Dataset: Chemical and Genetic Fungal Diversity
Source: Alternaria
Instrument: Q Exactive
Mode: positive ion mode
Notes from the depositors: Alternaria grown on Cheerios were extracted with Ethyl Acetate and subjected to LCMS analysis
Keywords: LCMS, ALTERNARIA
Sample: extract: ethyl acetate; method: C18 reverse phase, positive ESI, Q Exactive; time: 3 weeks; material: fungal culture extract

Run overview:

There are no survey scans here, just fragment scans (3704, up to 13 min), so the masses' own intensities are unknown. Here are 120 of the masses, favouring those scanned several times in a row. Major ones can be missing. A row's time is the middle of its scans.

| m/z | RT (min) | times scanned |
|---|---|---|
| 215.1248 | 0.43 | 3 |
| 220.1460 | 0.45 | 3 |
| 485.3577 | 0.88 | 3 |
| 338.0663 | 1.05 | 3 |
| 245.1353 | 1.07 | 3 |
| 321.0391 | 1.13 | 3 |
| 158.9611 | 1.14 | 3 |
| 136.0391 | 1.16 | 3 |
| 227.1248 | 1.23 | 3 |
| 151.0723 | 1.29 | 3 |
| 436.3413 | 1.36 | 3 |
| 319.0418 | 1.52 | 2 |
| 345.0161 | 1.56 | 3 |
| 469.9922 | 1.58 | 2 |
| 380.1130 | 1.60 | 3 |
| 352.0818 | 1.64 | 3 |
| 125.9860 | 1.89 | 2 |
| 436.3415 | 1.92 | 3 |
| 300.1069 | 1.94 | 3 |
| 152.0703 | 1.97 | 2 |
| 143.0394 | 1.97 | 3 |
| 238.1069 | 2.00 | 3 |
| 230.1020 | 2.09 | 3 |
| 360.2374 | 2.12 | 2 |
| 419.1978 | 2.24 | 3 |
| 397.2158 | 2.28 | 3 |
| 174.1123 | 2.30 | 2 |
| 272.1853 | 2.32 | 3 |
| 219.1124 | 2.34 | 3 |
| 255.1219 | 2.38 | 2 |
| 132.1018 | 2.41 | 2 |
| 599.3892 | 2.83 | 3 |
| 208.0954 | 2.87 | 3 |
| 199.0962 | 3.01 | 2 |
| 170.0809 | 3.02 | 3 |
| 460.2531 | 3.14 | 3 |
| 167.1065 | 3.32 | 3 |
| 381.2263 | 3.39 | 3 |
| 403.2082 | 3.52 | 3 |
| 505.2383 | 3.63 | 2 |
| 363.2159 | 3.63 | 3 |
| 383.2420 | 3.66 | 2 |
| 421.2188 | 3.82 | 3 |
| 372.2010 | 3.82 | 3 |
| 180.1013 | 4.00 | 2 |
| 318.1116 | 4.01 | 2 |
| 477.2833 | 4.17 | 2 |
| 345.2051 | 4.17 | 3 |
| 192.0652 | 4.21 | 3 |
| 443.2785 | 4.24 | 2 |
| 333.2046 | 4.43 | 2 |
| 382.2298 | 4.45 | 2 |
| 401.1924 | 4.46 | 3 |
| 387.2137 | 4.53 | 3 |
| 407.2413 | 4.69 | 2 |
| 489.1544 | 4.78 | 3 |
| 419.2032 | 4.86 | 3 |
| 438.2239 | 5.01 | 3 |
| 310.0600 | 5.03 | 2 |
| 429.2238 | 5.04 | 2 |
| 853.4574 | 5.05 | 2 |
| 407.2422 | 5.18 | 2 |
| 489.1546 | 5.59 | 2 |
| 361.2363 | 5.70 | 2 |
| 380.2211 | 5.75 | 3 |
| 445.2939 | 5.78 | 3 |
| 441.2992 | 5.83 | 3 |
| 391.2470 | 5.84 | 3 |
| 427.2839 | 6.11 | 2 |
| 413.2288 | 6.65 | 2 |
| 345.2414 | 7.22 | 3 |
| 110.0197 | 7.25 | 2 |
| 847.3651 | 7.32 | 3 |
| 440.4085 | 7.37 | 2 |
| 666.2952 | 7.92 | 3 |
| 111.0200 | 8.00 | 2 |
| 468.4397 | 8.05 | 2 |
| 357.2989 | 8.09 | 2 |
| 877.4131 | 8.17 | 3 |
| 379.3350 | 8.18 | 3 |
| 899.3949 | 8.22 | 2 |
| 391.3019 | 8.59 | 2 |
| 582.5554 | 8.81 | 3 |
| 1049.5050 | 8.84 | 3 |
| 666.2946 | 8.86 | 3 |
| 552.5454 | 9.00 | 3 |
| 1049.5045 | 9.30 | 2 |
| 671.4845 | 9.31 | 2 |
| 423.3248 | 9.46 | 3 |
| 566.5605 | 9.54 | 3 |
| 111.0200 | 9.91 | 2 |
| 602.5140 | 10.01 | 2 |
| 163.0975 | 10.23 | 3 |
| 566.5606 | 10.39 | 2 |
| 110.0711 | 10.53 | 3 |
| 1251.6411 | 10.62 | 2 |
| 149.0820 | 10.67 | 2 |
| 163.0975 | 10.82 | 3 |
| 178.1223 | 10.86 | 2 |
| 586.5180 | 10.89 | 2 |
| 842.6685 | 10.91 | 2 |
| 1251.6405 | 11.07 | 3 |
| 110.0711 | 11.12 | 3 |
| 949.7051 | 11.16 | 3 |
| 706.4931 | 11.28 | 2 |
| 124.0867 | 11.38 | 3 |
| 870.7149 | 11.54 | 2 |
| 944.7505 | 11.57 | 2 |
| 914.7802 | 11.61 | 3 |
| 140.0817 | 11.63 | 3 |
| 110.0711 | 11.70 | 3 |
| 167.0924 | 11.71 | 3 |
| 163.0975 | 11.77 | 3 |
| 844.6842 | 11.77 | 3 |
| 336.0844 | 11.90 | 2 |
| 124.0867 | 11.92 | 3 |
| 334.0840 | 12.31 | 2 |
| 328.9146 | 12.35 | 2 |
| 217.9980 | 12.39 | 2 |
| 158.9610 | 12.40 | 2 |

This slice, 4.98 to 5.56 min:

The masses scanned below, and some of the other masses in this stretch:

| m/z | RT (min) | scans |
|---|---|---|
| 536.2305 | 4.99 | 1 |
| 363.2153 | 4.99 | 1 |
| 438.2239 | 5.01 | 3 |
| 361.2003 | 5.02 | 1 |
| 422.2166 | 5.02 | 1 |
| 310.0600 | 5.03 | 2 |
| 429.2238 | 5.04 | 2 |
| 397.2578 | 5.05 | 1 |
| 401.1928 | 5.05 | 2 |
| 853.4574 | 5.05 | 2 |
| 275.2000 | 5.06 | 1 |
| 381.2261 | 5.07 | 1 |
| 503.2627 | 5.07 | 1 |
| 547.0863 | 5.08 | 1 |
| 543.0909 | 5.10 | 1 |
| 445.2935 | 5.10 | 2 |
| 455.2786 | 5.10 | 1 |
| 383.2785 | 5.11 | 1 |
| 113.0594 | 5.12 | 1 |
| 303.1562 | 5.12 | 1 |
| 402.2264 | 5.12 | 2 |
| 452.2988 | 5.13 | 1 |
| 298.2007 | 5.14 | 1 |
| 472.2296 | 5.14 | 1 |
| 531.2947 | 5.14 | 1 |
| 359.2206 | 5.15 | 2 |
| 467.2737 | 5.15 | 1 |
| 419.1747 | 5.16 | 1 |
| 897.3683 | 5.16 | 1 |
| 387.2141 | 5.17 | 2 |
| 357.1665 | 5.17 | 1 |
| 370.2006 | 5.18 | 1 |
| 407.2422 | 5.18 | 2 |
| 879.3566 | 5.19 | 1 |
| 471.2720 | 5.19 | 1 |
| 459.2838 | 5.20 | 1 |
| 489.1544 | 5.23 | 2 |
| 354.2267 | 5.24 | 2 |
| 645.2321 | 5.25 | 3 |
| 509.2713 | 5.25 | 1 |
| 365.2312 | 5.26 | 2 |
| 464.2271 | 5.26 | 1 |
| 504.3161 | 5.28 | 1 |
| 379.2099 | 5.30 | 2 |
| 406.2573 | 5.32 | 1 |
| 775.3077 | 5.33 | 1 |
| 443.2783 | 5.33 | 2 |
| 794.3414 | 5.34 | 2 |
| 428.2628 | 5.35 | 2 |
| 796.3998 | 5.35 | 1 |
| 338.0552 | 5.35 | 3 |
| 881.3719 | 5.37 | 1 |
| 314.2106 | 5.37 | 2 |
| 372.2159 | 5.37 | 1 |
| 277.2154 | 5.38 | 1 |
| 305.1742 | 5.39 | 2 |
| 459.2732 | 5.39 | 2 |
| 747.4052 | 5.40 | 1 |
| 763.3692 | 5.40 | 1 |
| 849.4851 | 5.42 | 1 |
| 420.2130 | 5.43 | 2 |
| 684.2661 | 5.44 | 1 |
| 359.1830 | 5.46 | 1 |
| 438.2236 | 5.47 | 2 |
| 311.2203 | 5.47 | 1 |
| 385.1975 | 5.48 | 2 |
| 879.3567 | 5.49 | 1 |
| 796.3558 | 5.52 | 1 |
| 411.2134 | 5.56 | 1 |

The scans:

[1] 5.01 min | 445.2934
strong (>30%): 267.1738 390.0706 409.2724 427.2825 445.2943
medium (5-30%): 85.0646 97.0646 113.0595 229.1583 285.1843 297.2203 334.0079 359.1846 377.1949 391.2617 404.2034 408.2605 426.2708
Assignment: Ion C27H41O5+, likely [M+H]+ of C27H40O5; structure open.
Peak assignments:
85.0646 = C5H9O+
97.0646 = C6H9O+
113.0595 = C6H9O2+
229.1583 = C16H21O+
267.1738 = C19H23O+ (C8H18O4 lost)
285.1843 = C19H25O2+ (C8H16O3 lost)
297.2203 = C21H29O+ (C6H12O4 lost)
359.1846 = C21H27O5+ (C6H14 lost)
391.2617 = C27H35O2+ (3 H2O lost)
409.2724 = C27H37O3+ (2 H2O lost)
427.2825 = C27H39O4+ (H2O lost)
445.2943 = C27H41O5+ precursor

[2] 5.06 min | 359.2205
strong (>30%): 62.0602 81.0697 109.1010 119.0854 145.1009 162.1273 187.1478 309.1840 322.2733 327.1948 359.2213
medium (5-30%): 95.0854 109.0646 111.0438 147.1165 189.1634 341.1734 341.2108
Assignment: Tentative composition C22H31O4+.
Peak assignments:
81.0697 = C6H9+
95.0854 = C7H11+
109.0646 = C7H9O+
109.1010 = C8H13+
111.0438 = C6H7O2+
119.0854 = C9H11+
145.1009 = C11H13+
147.1165 = C11H15+
187.1478 = C14H19+ (C8H12O4 lost)
189.1634 = C14H21+ (C8H10O4 lost)
309.1840 = C21H25O2+
327.1948 = C21H27O3+ (CH4O lost)
341.2108 = C22H29O3+ (H2O lost)
359.2213 = C22H31O4+ precursor

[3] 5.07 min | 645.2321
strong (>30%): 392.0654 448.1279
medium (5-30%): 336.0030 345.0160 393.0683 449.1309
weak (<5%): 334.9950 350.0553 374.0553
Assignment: Tentative composition C33H39O13+. What was isolated is the M+2 isotope of that ion.

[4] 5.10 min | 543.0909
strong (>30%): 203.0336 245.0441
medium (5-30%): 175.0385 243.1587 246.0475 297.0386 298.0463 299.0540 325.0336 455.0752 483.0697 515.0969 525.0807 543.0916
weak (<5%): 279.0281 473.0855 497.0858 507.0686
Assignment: Ion C29H19O11+, likely [M+H]+ of C29H18O11; structure open.
Peak assignments:
175.0385 = C10H7O3+
203.0336 = C11H7O4+
245.0441 = C13H9O5+
297.0386 = C16H9O6+
298.0463 = C16H10O6+•
299.0540 = C16H11O6+
325.0336 = C17H9O7+
455.0752 = C26H15O8+ (C3H4O3 lost)
473.0855 = C26H17O9+ (C3H2O2 lost)
483.0697 = C27H15O9+ (C2H4O2 lost)
497.0858 = C28H17O9+ (CH2O2 lost)
515.0969 = C28H19O10+ (CO lost)
525.0807 = C29H17O10+ (H2O lost)
543.0916 = C29H19O11+ precursor

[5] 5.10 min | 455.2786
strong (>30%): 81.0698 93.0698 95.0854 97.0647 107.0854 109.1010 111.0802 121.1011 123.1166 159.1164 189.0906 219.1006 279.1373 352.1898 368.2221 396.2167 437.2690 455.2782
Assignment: Ion formula C28H39O5+; adduct and structure open.
Peak assignments:
81.0698 = C6H9+
93.0698 = C7H9+
95.0854 = C7H11+
97.0647 = C6H9O+
107.0854 = C8H11+
109.1010 = C8H13+
111.0802 = C7H11O+
123.1166 = C9H15+
159.1164 = C12H15+
189.0906 = C12H13O2+
219.1006 = C13H15O3+
279.1373 = C19H19O2+ (C9H20O3 lost)
437.2690 = C28H37O4+ (H2O lost)
455.2782 = C28H39O5+ precursor

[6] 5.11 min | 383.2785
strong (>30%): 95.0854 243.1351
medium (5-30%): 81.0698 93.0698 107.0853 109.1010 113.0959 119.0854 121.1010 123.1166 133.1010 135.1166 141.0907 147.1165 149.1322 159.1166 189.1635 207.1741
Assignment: Ion C22H39O5+, likely [M+H]+ of C22H38O5; structure open.
Peak assignments:
81.0698 = C6H9+
93.0698 = C7H9+
95.0854 = C7H11+
107.0853 = C8H11+
109.1010 = C8H13+
113.0959 = C7H13O+
119.0854 = C9H11+
123.1166 = C9H15+
133.1010 = C10H13+
135.1166 = C10H15+
141.0907 = C8H13O2+
147.1165 = C11H15+
149.1322 = C11H17+
159.1166 = C12H15+
189.1635 = C14H21+ (C8H18O5 lost)
207.1741 = C14H23O+ (C8H16O4 lost)

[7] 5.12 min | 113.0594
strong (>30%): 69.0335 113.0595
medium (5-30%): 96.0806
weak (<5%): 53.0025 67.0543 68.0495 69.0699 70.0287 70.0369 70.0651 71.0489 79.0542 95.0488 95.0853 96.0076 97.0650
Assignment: Tentatively (Hydroxyethyl)methacrylate, C=C(C)C(=O)OCCO (C6H10O3, [M+H-H2O]+).
Chance of each structure for C6H10O3 [M+H-H2O]+:
67% (Hydroxyethyl)methacrylate, C=C(C)C(=O)OCCO
33% other
Peak assignments:
67.0543 = C5H7+ (CH2O2 lost)
69.0335 = C4H5O+ (C2H4O lost)
69.0699 = C5H9+ (CO2 lost)
113.0595 = C6H9O2+ precursor

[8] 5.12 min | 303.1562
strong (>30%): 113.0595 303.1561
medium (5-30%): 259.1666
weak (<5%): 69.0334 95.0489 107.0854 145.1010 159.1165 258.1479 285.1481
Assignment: Likely CC1CCCC=CC2CC(O)CC2C(O)C=CC(=O)O1 (C16H24O4, [M+Na]+).
Chance of each structure for C16H24O4 [M+Na]+:
71% CC1CCCC=CC2CC(O)CC2C(O)C=CC(=O)O1
7% CC1CCC2C(C)C(=O)OC34CC23C1CCC(C)(O)O4
22% other
Peak assignments:
113.0595 = C6H9O2+ (C10H15NaO2 lost)
145.1010 = C11H13+ (C5H11NaO4 lost)
159.1165 = C12H15+ (C4H9NaO4 lost)
259.1666 = C15H24NaO2+ (CO2 lost)
303.1561 = C16H24NaO4+ precursor

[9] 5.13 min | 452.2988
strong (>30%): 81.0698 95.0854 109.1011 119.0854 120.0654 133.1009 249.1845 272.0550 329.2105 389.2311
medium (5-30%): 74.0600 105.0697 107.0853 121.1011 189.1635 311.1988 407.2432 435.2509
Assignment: Ion formula C25H42NO6+; adduct and structure open. A better scan would help confirm this.
Peak assignments:
81.0698 = C6H9+
95.0854 = C7H11+
105.0697 = C8H9+
107.0853 = C8H11+
109.1011 = C8H13+
119.0854 = C9H11+
133.1009 = C10H13+
189.1635 = C14H21+
249.1845 = C16H25O2+
389.2311 = C23H33O5+
407.2432 = C23H35O6+ (C2H7N lost)

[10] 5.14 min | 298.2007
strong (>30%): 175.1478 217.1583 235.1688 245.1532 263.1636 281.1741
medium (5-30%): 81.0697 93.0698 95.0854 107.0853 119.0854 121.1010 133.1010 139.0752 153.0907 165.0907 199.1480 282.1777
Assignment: Elutes with scan 8, and the two masses fit one molecule, C16H24O4, as [M+Na]+ there and [M+NH4]+ here. So this ion is probably C16H28NO4+.
Peak assignments:
81.0697 = C6H9+
93.0698 = C7H9+
95.0854 = C7H11+
107.0853 = C8H11+ (C8H17NO4 lost)
119.0854 = C9H11+ (C7H17NO4 lost)
133.1010 = C10H13+ (C6H15NO4 lost)
175.1478 = C13H19+ (C3H9NO4 lost)
199.1480 = C15H19+
217.1583 = C15H21O+
235.1688 = C15H23O2+ (CH5NO2 lost)
245.1532 = C16H21O2+ (2 H2O + NH3 lost)
263.1636 = C16H23O3+ (H2O + NH3 lost)
281.1741 = C16H25O4+ (NH3 lost)

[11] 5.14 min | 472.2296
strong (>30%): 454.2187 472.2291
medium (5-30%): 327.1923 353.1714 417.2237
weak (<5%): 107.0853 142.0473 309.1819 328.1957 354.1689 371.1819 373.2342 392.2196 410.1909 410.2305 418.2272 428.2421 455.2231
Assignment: Ion C24H35NNaO7+, likely [M+Na]+ of C24H35NO7; structure open.
Peak assignments:
107.0853 = C8H11+
142.0473 = C4H9NNaO3+
309.1819 = C19H26NaO2+ (C5H9NO5 lost)
327.1923 = C19H28NaO3+ (C5H7NO4 lost)
353.1714 = C20H26NaO4+ (C4H9NO3 lost)
354.1689 = C21H24NO4+
371.1819 = C20H28NaO5+ (C4H7NO2 lost)
373.2342 = C21H34NaO4+ (C3HNO3 lost)
392.2196 = C23H31NNaO3+ (CH4O4 lost)
410.2305 = C23H33NNaO4+ (CH2O3 lost)
417.2237 = C22H34NaO6+ (C2HNO lost)
454.2187 = C24H33NNaO6+ (H2O lost)
472.2291 = C24H35NNaO7+ precursor

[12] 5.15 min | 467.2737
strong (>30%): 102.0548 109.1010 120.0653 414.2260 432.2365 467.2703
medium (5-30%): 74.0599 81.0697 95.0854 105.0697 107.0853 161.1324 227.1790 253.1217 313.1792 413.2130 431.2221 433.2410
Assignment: Appears at about the same time as scan 1, and the two masses fit one molecule, C27H40O5, as [M+H]+ there and [M+Na]+ here. From this scan alone: Precursor loses H2O + NH3 to 432.2365. Low-mass fragments fit 161.1324 C12H17+, 120.0653 C4H10NO3+, 109.1010 C8H13+, 107.0853 C8H11+, 105.0697 C8H9+, 102.0548 C4H8NO2+, 95.0854 C7H11+, 81.0697 C6H9+, 74.0599 C3H8NO+.

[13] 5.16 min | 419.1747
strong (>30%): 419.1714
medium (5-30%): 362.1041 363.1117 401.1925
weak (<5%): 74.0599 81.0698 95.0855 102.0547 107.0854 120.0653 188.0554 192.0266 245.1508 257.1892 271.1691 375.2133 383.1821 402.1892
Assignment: Precursor loses C4H8 to 363.1117. Low-mass fragments fit 120.0653 C4H10NO3+, 107.0854 C8H11+, 102.0547 C4H8NO2+, 95.0855 C7H11+, 81.0698 C6H9+, 74.0599 C3H8NO+.

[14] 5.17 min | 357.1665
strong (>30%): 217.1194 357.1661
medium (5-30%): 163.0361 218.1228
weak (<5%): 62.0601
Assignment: Ion C19H26NaO5+, likely [M+Na]+ of C19H26O5; structure open.
Peak assignments:
163.0361 = C7H8NaO3+ (C12H18O2 lost)
217.1194 = C12H18NaO2+ (C7H8O3 lost)
357.1661 = C19H26NaO5+ precursor

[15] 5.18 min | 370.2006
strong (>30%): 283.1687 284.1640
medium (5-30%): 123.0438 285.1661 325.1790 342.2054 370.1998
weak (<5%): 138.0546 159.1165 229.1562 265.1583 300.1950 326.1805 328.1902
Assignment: Tentative composition C22H28NO4+.
Peak assignments:
123.0438 = C7H7O2+
283.1687 = C19H23O2+ (C3H5NO2 lost)
284.1640 = C18H22NO2+ (C4H6O2 lost)
325.1790 = C21H25O3+ (CH3NO lost)
342.2054 = C21H28NO3+ (CO lost)
370.1998 = C22H28NO4+ precursor

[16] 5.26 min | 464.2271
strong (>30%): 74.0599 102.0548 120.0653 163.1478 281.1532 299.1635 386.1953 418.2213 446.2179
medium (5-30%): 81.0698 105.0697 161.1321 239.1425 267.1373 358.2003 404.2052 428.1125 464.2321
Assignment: Ion C24H34NO8+, likely [M+H]+ of C24H33NO8; structure open.
Peak assignments:
74.0599 = C3H8NO+
81.0698 = C6H9+
102.0548 = C4H8NO2+
105.0697 = C8H9+
120.0653 = C4H10NO3+
161.1321 = C12H17+
163.1478 = C12H19+
239.1425 = C17H19O+
267.1373 = C18H19O2+ (C6H15NO6 lost)
281.1532 = C19H21O2+ (C5H13NO6 lost)
299.1635 = C19H23O3+ (C5H11NO5 lost)
358.2003 = C21H28NO4+ (C3H6O4 lost)
386.1953 = C22H28NO5+ (C2H6O3 lost)
404.2052 = C22H30NO6+ (C2H4O2 lost)
418.2213 = C23H32NO6+ (CH2O2 lost)
446.2179 = C24H32NO7+ (H2O lost)
464.2321 = C24H34NO8+ precursor

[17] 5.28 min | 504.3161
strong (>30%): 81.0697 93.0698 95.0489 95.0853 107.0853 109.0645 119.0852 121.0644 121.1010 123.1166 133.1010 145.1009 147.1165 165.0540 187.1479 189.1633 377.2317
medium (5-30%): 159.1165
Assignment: Ion C25H46NO9+, likely [M+NH4]+ of C25H42O9; structure open. Another ion of the same compound would help confirm this.
Peak assignments:
81.0697 = C6H9+
93.0698 = C7H9+
95.0489 = C6H7O+
95.0853 = C7H11+
107.0853 = C8H11+
109.0645 = C7H9O+
119.0852 = C9H11+
121.0644 = C8H9O+
123.1166 = C9H15+
133.1010 = C10H13+
145.1009 = C11H13+
147.1165 = C11H15+
159.1165 = C12H15+
165.0540 = C9H9O3+
187.1479 = C14H19+
189.1633 = C14H21+
377.2317 = C22H33O5+

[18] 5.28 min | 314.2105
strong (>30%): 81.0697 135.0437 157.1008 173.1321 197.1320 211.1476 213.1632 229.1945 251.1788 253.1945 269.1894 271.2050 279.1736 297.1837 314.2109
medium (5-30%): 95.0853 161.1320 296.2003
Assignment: Ion formula C20H28NO2+; adduct and structure open.
Peak assignments:
81.0697 = C6H9+
95.0853 = C7H11+
135.0437 = C8H7O2+ (C12H21N lost)
157.1008 = C12H13+ (C8H15NO2 lost)
161.1320 = C12H17+ (C8H11NO2 lost)
173.1321 = C13H17+ (C7H11NO2 lost)
197.1320 = C15H17+ (C5H11NO2 lost)
211.1476 = C16H19+ (C4H9NO2 lost)
213.1632 = C16H21+ (C4H7NO2 lost)
229.1945 = C17H25+ (C3H3NO2 lost)
251.1788 = C19H23+ (CH5NO2 lost)
253.1945 = C19H25+ (CH3NO2 lost)
269.1894 = C19H25O+ (CH3NO lost)
271.2050 = C19H27O+ (HNCO lost)
279.1736 = C20H23O+ (H2O + NH3 lost)
296.2003 = C20H26NO+ (H2O lost)
297.1837 = C20H25O2+ (NH3 lost)
314.2109 = C20H28NO2+ precursor

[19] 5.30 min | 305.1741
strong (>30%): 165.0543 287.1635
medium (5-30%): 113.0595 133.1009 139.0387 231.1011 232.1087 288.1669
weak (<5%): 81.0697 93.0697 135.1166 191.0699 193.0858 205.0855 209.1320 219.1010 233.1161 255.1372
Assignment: Ion formula C18H25O4+; adduct and structure open.
Peak assignments:
113.0595 = C6H9O2+ (C12H16O2 lost)
133.1009 = C10H13+ (C8H12O4 lost)
139.0387 = C7H7O3+ (C11H18O lost)
165.0543 = C9H9O3+ (C9H16O lost)
205.0855 = C12H13O3+ (C6H12O lost)
231.1011 = C14H15O3+ (C4H10O lost)
287.1635 = C18H23O3+ (H2O lost)

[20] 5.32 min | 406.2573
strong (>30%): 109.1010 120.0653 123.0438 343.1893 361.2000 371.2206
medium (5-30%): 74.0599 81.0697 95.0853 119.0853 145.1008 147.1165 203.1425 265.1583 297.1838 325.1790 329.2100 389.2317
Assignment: Ion formula C23H36NO5+; adduct and structure open. Class: Prenol lipids.
Peak assignments:
81.0697 = C6H9+
95.0853 = C7H11+
109.1010 = C8H13+
119.0853 = C9H11+
123.0438 = C7H7O2+
145.1008 = C11H13+
147.1165 = C11H15+
203.1425 = C14H19O+
297.1838 = C20H25O2+
325.1790 = C21H25O3+
329.2100 = C21H29O3+ (C2H7NO2 lost)
343.1893 = C21H27O4+
361.2000 = C21H29O5+ (C2H7N lost)
371.2206 = C23H31O4+ (H2O + NH3 lost)
389.2317 = C23H33O5+ (NH3 lost)

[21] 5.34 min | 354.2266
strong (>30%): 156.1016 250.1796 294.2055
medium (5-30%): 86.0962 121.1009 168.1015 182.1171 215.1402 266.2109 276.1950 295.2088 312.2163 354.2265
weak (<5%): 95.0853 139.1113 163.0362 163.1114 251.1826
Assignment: Ion C19H32NO5+, likely [M+H]+ of C19H31NO5; structure open.
Peak assignments:
86.0962 = C5H12N+
156.1016 = C8H14NO2+ (C11H18O3 lost)
168.1015 = C9H14NO2+ (C10H18O3 lost)
182.1171 = C10H16NO2+ (C9H16O3 lost)
250.1796 = C15H24NO2+ (C4H8O3 lost)
266.2109 = C16H28NO2+ (C3H4O3 lost)
276.1950 = C17H26NO2+ (C2H6O3 lost)
294.2055 = C17H28NO3+ (C2H4O2 lost)
312.2163 = C17H30NO4+ (C2H2O lost)
354.2265 = C19H32NO5+ precursor

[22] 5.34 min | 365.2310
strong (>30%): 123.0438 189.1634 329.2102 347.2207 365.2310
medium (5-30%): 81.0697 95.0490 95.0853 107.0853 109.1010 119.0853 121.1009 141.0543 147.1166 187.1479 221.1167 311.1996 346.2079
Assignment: Ion formula C21H33O5+; adduct and structure open.
Peak assignments:
81.0697 = C6H9+
95.0490 = C6H7O+
95.0853 = C7H11+
107.0853 = C8H11+
109.1010 = C8H13+
119.0853 = C9H11+
123.0438 = C7H7O2+
141.0543 = C7H9O3+
147.1166 = C11H15+
187.1479 = C14H19+ (C7H14O5 lost)
189.1634 = C14H21+ (C7H12O5 lost)
221.1167 = C13H17O3+ (C8H16O2 lost)
311.1996 = C21H27O2+ (3 H2O lost)
329.2102 = C21H29O3+ (2 H2O lost)
347.2207 = C21H31O4+ (H2O lost)
365.2310 = C21H33O5+ precursor

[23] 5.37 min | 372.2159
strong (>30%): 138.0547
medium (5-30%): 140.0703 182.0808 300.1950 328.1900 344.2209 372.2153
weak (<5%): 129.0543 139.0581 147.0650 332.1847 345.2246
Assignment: Ion formula C22H30NO4+; adduct and structure open.
Peak assignments:
138.0547 = C7H8NO2+
140.0703 = C7H10NO2+
182.0808 = C9H12NO3+ (C13H18O lost)
300.1950 = C19H26NO2+ (C3H4O2 lost)
328.1900 = C20H26NO3+ (C2H4O lost)
344.2209 = C21H30NO3+ (CO lost)
372.2153 = C22H30NO4+ precursor

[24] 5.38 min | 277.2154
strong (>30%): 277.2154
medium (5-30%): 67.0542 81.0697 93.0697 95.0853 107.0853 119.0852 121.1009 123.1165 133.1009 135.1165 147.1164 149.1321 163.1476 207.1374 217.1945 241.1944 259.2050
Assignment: Ion formula C18H29O2+; adduct and structure open. Class: Fatty Acyls.
Peak assignments:
67.0542 = C5H7+
81.0697 = C6H9+ (C12H20O2 lost)
93.0697 = C7H9+ (C11H20O2 lost)
95.0853 = C7H11+ (C11H18O2 lost)
107.0853 = C8H11+ (C10H18O2 lost)
119.0852 = C9H11+ (C9H18O2 lost)
123.1165 = C9H15+ (C9H14O2 lost)
133.1009 = C10H13+ (C8H16O2 lost)
135.1165 = C10H15+ (C8H14O2 lost)
147.1164 = C11H15+ (C7H14O2 lost)
149.1321 = C11H17+ (C7H12O2 lost)
163.1476 = C12H19+ (C6H10O2 lost)
207.1374 = C13H19O2+ (C5H10 lost)
217.1945 = C16H25+ (C2H4O2 lost)
241.1944 = C18H25+ (2 H2O lost)
259.2050 = C18H27O+ (H2O lost)
277.2154 = C18H29O2+ precursor

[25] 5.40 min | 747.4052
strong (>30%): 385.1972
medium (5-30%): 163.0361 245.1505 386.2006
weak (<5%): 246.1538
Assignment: Ion formula C42H60NaO10+; adduct and structure open. Class: Naphthopyrans.
Peak assignments:
163.0361 = C7H8NaO3+
245.1505 = C14H22NaO2+
385.1972 = C21H30NaO5+

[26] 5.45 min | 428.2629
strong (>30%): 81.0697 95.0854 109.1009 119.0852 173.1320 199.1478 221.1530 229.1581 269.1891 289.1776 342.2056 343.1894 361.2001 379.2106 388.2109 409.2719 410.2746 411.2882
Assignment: Ion formula C22H38NO7+; adduct and structure open. A better scan would help confirm this.
Peak assignments:
81.0697 = C6H9+
95.0854 = C7H11+
109.1009 = C8H13+
119.0852 = C9H11+
173.1320 = C13H17+
199.1478 = C15H19+
221.1530 = C14H21O2+
229.1581 = C16H21O+
269.1891 = C19H25O+
342.2056 = C21H28NO3+
343.1894 = C21H27O4+
361.2001 = C21H29O5+
379.2106 = C21H31O6+

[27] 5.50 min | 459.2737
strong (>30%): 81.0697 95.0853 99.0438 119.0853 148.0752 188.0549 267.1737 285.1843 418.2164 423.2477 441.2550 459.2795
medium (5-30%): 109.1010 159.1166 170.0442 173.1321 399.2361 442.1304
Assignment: Low-mass fragments fit 173.1321 C13H17+, 159.1166 C12H15+, 119.0853 C9H11+, 109.1010 C8H13+, 99.0438 C5H7O2+, 95.0853 C7H11+, 81.0697 C6H9+.

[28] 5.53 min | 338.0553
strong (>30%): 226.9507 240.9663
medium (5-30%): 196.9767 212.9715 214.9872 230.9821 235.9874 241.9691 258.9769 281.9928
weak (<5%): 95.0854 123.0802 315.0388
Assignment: Likely inorganic or metal-containing ion.

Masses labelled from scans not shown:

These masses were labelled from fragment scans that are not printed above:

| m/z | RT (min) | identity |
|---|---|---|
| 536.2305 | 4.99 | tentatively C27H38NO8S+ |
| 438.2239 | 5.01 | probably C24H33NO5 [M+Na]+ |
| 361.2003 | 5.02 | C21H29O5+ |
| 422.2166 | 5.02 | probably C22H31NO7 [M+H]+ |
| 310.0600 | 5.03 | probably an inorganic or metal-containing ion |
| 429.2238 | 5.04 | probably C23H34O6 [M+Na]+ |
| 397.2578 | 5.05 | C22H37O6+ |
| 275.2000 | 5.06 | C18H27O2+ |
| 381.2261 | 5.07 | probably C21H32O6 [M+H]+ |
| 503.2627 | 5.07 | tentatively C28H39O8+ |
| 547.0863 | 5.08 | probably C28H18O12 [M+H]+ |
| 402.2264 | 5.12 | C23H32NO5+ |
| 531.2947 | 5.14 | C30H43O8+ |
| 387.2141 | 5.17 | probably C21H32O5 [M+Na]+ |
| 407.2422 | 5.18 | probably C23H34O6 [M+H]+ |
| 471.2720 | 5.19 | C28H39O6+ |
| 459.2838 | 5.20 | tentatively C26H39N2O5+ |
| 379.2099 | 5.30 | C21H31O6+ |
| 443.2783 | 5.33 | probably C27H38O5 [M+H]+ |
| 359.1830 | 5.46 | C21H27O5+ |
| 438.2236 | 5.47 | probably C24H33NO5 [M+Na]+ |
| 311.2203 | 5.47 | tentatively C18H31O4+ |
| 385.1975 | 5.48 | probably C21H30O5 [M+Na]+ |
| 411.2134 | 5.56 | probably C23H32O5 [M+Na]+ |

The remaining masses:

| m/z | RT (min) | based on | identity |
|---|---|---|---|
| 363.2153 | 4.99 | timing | probably [M+H-H2O]+ of the molecule that gives 381.2261 (C21H32O6) |
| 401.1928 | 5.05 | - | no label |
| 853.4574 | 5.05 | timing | probably [2M+Na]+ of the molecule that gives 438.2239 (C24H33NO5) |
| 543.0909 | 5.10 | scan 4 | probably C29H18O11 [M+H]+ |
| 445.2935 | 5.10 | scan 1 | probably C27H40O5 [M+H]+ |
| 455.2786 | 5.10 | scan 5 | C28H39O5+ |
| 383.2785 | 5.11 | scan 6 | probably C22H38O5 [M+H]+ |
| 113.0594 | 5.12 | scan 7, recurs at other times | tentatively (Hydroxyethyl)methacrylate, C6H10O3 [M+H-H2O]+, usually a lab contaminant (perhaps background, or a peak's tail) |
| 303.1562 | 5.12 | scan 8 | likely CC1CCCC=CC2CC(O)CC2C(O)C=CC(=O)O1, C16H24O4 [M+Na]+ |
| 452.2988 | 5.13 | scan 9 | probably C25H42NO6+ |
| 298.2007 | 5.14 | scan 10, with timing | probably [M+NH4]+ of the molecule that gives 303.1562 (likely CC1CCCC=CC2CC(O)CC2C(O)C=CC(=O)O1) |
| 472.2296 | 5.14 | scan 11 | probably C24H35NO7 [M+Na]+ |
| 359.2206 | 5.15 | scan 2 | tentatively C22H31O4+ |
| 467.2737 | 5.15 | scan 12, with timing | probably [M+Na]+ of the molecule that gives 445.2935 (C27H40O5) |
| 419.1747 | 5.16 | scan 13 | no label |
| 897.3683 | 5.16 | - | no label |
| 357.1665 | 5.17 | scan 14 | probably C19H26O5 [M+Na]+ |
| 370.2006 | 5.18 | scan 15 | tentatively C22H28NO4+ |
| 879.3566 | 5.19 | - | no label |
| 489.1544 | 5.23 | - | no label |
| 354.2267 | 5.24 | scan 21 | probably C19H31NO5 [M+H]+ |
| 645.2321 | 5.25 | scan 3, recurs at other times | perhaps an isotope peak of C33H39O13+ (perhaps background, or a peak's tail) |
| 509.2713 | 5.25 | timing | probably [M+Na]+ of the molecule that gives 504.3161 (C25H42O9) |
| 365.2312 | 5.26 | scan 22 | C21H33O5+ |
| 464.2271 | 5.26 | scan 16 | probably C24H33NO8 [M+H]+ |
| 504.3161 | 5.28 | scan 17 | probably C25H42O9 [M+NH4]+ |
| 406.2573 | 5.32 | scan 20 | C23H36NO5+ |
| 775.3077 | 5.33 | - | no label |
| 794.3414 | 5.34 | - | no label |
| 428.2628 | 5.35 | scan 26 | probably C22H38NO7+ |
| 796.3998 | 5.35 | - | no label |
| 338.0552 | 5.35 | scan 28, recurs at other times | probably an inorganic or metal-containing ion (perhaps background, or a peak's tail) |
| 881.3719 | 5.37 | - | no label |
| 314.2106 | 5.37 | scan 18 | C20H28NO2+ |
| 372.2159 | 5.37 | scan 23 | C22H30NO4+ |
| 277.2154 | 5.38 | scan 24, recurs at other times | C18H29O2+ (perhaps background, or a peak's tail) |
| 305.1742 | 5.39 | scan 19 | C18H25O4+ |
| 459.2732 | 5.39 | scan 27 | no label |
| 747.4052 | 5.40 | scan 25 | C42H60NaO10+ |
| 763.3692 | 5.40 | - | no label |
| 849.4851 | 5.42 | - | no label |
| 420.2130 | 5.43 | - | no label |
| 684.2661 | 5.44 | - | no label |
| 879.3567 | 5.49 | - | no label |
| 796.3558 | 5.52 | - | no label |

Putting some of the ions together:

- At 5.01 min, 2 masses probably come from one molecule, C24H33NO5: 438.2239 [M+Na]+ and 853.4574 [2M+Na]+.
- At 5.07 min, 2 masses probably come from one molecule, C21H32O6: 381.2261 [M+H]+ and 363.2153 [M+H-H2O]+.
- At 5.10 min, 2 masses probably come from one molecule, C27H40O5: 445.2935 [M+H]+ and 467.2737 [M+Na]+.
- At 5.12 min, 2 masses probably come from one molecule, likely CC1CCCC=CC2CC(O)CC2C(O)C=CC(=O)O1 (C16H24O4): 303.1562 [M+Na]+ and 298.2007 [M+NH4]+.
- At 5.28 min, 2 masses probably come from one molecule, C25H42O9: 504.3161 [M+NH4]+ and 509.2713 [M+Na]+.